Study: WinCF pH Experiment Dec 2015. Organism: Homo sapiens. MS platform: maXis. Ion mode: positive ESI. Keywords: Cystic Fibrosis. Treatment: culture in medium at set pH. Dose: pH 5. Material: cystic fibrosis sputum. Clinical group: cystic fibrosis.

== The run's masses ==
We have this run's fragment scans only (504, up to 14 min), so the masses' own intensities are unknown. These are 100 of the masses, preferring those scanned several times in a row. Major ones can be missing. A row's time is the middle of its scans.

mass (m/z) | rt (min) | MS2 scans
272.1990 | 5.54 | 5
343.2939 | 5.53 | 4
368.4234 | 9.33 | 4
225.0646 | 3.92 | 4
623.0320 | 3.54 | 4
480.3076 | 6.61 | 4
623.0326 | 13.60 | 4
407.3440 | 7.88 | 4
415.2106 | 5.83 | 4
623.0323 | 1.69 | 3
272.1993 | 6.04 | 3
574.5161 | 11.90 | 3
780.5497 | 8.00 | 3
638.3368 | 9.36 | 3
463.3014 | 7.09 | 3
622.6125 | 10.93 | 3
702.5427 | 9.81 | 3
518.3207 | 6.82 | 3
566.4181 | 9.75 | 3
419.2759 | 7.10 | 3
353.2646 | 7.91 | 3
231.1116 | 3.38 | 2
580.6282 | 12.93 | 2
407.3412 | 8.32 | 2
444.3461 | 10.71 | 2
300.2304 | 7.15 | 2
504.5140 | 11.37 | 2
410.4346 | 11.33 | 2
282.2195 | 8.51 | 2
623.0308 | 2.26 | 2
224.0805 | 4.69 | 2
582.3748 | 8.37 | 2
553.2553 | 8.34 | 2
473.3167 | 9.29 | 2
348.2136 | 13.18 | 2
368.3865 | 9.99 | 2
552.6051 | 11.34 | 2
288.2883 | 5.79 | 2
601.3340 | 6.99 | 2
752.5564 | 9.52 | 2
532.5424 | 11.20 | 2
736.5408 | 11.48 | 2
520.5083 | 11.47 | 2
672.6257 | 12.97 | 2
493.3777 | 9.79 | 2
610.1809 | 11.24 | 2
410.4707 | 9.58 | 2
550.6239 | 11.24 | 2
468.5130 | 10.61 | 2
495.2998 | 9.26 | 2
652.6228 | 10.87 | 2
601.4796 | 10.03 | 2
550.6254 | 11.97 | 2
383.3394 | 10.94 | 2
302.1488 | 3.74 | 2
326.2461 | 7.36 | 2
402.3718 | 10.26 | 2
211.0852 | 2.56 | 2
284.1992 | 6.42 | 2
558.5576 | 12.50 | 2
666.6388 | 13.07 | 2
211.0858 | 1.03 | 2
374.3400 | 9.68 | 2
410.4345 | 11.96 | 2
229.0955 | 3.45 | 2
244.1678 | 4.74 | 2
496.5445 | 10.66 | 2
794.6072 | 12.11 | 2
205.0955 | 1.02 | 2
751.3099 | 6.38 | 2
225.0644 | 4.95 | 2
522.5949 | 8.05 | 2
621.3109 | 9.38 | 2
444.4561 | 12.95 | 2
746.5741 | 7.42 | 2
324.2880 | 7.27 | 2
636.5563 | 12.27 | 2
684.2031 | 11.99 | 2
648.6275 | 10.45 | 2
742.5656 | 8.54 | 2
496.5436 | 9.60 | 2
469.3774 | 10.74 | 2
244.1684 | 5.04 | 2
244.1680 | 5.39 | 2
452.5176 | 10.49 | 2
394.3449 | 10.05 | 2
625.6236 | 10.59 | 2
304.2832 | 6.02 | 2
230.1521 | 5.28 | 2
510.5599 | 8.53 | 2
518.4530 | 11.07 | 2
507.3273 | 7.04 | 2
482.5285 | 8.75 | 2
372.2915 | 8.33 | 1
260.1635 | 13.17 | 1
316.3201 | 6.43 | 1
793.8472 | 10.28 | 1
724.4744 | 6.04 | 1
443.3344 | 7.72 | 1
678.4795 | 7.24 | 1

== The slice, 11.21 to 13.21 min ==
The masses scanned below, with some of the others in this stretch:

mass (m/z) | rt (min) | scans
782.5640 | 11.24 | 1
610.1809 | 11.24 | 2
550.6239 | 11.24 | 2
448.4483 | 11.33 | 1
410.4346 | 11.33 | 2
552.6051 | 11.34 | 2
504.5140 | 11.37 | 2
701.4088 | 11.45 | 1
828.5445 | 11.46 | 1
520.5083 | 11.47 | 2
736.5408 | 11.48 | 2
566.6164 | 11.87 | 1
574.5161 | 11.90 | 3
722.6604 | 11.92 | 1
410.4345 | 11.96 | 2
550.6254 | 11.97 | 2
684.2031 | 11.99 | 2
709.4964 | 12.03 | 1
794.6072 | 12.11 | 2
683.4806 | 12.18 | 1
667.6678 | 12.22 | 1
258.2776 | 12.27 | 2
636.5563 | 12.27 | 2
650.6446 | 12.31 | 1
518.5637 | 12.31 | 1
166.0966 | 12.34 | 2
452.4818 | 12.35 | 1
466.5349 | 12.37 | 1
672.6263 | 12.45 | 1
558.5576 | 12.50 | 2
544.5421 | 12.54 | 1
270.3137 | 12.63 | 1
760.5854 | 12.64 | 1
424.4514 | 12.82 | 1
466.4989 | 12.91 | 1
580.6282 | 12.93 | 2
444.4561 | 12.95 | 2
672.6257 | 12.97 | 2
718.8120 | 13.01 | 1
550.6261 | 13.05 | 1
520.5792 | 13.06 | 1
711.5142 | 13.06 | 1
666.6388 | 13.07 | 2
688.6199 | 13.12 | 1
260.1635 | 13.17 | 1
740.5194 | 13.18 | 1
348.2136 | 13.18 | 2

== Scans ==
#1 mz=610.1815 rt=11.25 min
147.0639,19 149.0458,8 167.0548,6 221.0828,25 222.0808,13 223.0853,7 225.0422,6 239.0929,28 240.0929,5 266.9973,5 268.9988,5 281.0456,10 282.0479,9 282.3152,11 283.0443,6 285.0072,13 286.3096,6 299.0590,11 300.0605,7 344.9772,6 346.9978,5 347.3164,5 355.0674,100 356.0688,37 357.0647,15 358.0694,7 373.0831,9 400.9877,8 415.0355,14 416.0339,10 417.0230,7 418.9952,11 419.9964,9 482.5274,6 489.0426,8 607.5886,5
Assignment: Likely siloxane background ion. This scan alone may not settle the call. Confidence 0.93.

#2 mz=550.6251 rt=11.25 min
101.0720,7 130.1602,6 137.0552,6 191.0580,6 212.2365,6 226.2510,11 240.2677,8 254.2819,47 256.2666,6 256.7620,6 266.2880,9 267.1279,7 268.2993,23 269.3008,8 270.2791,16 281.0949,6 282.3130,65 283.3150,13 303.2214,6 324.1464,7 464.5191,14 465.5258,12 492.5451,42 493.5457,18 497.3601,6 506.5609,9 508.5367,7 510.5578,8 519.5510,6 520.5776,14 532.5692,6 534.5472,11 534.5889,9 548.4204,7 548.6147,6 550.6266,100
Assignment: Tentative composition C38H80N+. Confidence 0.87. Likely class: Organonitrogen compounds.
Assigned peaks:
  550.6266 precursor
  520.5776 C36H74N+
  506.5609 C35H72N+
  492.5451 C34H70N+
  464.5191 C32H66N+
  282.3130 C19H40N+
  268.2993 C18H38N+
  254.2819 C17H36N+
  240.2677 C16H34N+
  226.2510 C15H32N+
  212.2365 C14H30N+

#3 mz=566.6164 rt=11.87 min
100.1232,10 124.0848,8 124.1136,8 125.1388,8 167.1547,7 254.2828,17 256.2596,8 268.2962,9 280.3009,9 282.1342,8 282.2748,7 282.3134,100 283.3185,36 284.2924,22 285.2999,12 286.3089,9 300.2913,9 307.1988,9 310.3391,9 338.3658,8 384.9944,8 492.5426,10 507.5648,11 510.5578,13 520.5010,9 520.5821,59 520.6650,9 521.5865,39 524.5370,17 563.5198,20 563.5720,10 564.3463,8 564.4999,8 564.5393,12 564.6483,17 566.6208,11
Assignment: Tentative composition C38H80NO+. This scan alone may not settle the call. Confidence 0.65.
Assigned peaks:
  566.6208 precursor
  520.5821 C36H74N+
  510.5578 C34H72NO+
  286.3089 C18H40NO+
  284.2924 C18H38NO+
  282.3134 C19H40N+
  254.2828 C17H36N+

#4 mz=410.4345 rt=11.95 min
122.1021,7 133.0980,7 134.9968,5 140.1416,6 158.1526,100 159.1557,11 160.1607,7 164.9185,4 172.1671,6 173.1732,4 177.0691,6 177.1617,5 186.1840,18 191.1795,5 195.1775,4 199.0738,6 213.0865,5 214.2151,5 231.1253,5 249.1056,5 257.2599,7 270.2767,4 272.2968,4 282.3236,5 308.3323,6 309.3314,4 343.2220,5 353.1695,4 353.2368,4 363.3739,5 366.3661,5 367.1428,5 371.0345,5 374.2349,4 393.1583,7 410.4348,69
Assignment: Tentative composition C27H56NO+. Confidence 0.58.
Assigned peaks:
  410.4348 precursor
  214.2151 C13H28NO+
  191.1795 C14H23+
  186.1840 C11H24NO+
  158.1526 C9H20NO+

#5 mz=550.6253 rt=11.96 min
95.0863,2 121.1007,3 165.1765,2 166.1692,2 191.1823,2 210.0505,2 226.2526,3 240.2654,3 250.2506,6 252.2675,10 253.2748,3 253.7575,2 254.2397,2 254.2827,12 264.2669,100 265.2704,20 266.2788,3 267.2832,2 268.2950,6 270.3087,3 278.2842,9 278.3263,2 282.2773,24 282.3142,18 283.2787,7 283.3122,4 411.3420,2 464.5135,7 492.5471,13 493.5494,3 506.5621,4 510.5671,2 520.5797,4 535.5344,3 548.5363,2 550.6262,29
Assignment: Ion formula C38H80N+; adduct and structure open.

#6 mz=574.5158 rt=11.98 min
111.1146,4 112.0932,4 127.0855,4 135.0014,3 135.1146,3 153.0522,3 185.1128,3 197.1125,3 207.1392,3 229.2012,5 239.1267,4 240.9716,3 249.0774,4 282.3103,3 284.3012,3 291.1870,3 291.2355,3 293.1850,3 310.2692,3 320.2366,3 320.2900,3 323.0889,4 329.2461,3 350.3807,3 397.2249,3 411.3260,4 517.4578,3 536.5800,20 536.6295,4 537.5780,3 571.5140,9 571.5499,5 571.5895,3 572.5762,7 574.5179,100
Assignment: Tentative composition C35H69NNaO3+. Another ion of the same compound would help confirm this.

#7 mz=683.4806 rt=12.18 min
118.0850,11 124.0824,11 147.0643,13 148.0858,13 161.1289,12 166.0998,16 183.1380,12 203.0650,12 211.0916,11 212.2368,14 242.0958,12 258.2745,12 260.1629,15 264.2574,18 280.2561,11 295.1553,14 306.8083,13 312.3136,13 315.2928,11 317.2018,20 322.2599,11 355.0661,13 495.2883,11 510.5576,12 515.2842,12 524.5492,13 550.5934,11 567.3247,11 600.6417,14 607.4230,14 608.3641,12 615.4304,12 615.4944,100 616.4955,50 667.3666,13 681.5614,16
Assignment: By mass alone: 148.0858 C8H10N3+, 118.0850 C5H12NO2+.

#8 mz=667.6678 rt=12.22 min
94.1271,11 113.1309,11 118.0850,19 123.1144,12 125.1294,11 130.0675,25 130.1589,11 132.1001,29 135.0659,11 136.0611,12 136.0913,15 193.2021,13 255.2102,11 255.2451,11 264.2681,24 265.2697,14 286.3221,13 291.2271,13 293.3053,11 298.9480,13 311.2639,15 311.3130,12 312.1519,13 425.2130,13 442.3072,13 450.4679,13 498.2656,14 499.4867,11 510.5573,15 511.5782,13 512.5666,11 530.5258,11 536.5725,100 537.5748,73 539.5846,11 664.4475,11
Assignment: Tentative composition C42H87N2O3+. Another ion of the same compound would help confirm this.

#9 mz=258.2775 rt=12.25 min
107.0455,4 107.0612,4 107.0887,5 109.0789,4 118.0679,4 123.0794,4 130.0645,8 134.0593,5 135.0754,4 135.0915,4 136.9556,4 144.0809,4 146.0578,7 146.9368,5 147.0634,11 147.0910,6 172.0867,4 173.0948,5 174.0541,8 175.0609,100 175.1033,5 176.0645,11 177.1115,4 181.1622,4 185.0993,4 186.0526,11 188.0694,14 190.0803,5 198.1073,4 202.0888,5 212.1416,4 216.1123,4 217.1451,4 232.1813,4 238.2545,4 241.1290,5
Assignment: Tentative composition C16H36NO+. Much of the strong signal is not assigned to this ion.

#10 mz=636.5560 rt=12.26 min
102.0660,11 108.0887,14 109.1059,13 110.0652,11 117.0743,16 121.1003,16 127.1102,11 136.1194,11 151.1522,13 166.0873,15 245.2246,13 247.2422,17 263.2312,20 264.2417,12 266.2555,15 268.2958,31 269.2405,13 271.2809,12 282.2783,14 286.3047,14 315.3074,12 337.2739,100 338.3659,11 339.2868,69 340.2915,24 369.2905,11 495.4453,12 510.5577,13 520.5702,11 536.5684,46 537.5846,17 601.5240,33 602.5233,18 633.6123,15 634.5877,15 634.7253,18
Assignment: Tentative composition C39H74NO5+.

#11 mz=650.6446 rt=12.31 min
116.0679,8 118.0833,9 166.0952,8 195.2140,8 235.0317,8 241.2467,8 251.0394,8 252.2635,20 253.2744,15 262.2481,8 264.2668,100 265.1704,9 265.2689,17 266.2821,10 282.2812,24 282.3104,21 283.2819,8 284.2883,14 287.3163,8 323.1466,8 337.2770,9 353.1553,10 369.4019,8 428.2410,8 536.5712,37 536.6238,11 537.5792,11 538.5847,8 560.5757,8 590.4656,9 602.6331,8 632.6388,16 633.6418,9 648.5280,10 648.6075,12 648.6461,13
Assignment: Likely formula C42H83NO3 ([M+H]+, ion C42H84NO3+). This scan alone may not settle the call. Confidence 0.86.
Assigned peaks:
  560.5757 C38H74NO+
  536.5712 C36H74NO+
  266.2821 C18H36N+
  264.2668 C18H34N+

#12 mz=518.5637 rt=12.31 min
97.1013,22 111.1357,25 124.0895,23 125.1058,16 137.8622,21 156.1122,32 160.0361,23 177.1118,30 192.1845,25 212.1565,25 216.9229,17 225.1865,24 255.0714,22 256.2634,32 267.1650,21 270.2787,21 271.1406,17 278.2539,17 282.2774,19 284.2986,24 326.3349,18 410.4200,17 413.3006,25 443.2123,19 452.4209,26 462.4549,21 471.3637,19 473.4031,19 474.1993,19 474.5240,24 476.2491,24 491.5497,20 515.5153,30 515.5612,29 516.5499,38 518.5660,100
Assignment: Tentative composition C36H72N+. This scan alone may not settle the call. Much of the strong signal is not assigned to this ion.

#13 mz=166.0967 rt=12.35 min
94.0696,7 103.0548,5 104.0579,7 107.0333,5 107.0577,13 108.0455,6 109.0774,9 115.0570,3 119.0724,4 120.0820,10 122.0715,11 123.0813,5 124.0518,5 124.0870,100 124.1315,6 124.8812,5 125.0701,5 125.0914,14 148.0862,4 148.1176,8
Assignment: Likely formula C8H11N3O ([M+H]+, ion C8H12N3O+). This scan alone may not settle the call. Confidence 0.90.
Assigned peaks:
  148.0862 C8H10N3+
  125.0701 C6H9N2O+
  124.0870 C6H10N3+
  122.0715 C6H8N3+

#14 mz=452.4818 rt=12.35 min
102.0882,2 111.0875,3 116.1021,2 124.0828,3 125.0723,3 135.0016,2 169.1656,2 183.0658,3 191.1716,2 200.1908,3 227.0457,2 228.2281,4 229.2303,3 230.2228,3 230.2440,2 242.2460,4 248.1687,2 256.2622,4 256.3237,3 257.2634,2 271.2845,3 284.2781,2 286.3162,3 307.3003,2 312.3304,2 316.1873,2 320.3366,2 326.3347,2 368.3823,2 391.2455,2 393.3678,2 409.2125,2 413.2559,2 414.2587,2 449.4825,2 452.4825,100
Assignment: Tentative composition C30H62NO+. This scan alone may not settle the call.

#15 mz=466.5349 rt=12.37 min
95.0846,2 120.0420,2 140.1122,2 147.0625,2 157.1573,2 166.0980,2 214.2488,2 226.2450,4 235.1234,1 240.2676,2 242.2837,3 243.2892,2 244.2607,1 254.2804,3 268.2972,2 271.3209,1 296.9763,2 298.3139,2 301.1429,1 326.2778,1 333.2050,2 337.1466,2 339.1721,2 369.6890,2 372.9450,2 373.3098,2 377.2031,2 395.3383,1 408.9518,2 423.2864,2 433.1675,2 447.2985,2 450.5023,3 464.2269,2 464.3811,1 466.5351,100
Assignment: Tentative composition C32H68N+. This scan alone may not settle the call.

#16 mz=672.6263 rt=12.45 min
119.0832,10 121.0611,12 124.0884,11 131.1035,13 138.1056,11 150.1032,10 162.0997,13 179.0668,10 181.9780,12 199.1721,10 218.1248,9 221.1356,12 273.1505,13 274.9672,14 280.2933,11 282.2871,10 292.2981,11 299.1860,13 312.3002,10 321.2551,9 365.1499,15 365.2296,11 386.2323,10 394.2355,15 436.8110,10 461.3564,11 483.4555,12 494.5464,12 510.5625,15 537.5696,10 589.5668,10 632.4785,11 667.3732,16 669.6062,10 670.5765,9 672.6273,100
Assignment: Tentative composition C42H83NNaO3+. Another ion of the same compound would help confirm this.

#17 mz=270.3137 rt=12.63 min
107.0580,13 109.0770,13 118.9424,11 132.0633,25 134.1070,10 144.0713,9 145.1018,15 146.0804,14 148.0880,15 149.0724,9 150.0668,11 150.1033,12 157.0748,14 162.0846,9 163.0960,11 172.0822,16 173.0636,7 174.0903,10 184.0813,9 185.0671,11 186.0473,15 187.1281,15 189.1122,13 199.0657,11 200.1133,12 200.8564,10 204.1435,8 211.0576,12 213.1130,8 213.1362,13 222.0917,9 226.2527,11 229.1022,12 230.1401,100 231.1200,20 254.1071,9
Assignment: Tentative composition C18H40N+. Much of the strong signal is not assigned to this ion.

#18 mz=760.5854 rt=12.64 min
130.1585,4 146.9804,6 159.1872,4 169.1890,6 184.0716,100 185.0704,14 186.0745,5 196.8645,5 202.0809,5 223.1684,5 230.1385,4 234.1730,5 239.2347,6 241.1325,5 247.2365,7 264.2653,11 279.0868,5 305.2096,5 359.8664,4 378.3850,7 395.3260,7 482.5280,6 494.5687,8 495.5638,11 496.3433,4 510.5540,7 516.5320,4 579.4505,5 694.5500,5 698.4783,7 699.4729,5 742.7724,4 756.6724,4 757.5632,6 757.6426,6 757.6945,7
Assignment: Tentatively the lipid PC 34:1 (C42H82NO8P, [M+H]+). This scan alone may not settle the call. Confidence 0.68.
Assigned peaks:
  694.5500 C41H77NO5P+
  482.5280 C32H68NO+
  395.3260 C21H48O4P+
  305.2096 C19H29O3+
  239.2347 C16H31O+
  230.1385 C11H20NO4+
  223.1684 C14H23O2+
  130.1585 C8H20N+

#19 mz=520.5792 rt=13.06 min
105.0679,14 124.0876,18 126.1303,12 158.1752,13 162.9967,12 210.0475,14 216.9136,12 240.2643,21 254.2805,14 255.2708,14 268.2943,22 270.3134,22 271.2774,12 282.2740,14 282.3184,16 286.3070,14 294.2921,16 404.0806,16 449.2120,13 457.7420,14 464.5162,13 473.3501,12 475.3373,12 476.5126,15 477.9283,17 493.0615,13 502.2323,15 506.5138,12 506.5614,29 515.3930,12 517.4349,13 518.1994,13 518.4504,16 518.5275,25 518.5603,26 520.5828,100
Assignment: Tentative composition C36H74N+. Much of the strong signal is not assigned to this ion.

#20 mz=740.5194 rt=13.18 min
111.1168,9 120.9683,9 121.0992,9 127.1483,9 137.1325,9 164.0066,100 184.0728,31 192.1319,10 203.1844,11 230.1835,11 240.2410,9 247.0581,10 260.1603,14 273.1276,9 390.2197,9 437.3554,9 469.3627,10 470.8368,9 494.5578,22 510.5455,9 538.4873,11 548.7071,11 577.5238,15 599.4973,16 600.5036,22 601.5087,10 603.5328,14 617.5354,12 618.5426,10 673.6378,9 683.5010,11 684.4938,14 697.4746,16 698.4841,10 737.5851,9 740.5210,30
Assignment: Tentative composition C41H75NO8P+. Confidence 0.58.
Assigned peaks:
  740.5210 precursor
  698.4841 C39H71O8P+•
  697.4746 C39H70O8P+
  684.4938 C38H71NO7P+
  683.5010 C39H72O7P+
  618.5426 C39H72NO4+
  603.5328 C39H71O4+
  599.4973 C39H67O4+
  273.1276 C20H17O+
  137.1325 C10H17+
  127.1483 C9H19+
  120.9683 C2H2O4P+
  111.1168 C8H15+

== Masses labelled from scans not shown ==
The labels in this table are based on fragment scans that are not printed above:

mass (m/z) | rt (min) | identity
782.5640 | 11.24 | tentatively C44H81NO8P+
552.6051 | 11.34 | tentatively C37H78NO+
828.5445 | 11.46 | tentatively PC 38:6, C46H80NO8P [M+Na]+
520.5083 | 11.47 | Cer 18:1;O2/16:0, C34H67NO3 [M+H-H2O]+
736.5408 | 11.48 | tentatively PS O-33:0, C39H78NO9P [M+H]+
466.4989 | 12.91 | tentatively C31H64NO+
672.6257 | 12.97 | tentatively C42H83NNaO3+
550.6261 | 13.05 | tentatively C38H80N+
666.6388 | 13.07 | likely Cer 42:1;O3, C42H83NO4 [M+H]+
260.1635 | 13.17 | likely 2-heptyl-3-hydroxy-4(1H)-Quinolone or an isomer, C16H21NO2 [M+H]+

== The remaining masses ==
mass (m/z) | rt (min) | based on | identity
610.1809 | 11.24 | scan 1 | probably a siloxane background ion
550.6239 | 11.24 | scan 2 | tentatively C38H80N+
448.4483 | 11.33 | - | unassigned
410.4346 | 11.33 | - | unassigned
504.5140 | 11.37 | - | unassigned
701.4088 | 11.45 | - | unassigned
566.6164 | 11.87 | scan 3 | tentatively C38H80NO+
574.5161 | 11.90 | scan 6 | tentatively C35H69NNaO3+
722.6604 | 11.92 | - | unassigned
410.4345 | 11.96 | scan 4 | tentatively C27H56NO+
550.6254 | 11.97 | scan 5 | probably C38H80N+
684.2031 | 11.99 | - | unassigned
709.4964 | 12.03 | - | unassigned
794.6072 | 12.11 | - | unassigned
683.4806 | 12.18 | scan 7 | unassigned
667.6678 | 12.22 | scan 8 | tentatively C42H87N2O3+
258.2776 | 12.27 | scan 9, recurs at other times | tentatively C16H36NO+ (the spectrum may be mixed) (perhaps background, or a peak's tail)
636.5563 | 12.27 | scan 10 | tentatively C39H74NO5+
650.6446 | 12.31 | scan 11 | probably C42H83NO3 [M+H]+
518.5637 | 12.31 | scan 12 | tentatively C36H72N+ (the spectrum may be mixed)
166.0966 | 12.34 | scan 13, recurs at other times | probably C8H11N3O [M+H]+ (perhaps background, or a peak's tail)
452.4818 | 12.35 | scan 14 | tentatively C30H62NO+
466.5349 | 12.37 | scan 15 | tentatively C32H68N+
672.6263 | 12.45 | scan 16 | tentatively C42H83NNaO3+
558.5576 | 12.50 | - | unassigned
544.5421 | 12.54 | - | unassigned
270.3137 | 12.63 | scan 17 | tentatively C18H40N+ (the spectrum may be mixed)
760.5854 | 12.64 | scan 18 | tentatively PC 34:1, C42H82NO8P [M+H]+
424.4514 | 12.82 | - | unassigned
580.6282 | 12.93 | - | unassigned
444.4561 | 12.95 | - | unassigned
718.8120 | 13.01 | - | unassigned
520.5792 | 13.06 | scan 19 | tentatively C36H74N+ (the spectrum may be mixed)
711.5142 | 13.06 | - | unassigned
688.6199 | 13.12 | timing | probably [M+Na]+ of the molecule that gives 666.6388 (likely Cer 42:1;O3)
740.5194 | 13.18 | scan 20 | tentatively C41H75NO8P+
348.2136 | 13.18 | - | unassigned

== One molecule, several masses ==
- At 13.07 min, 2 masses probably come from one molecule, likely Cer 42:1;O3 (C42H83NO4): 666.6388 [M+H]+ and 688.6199 [M+Na]+.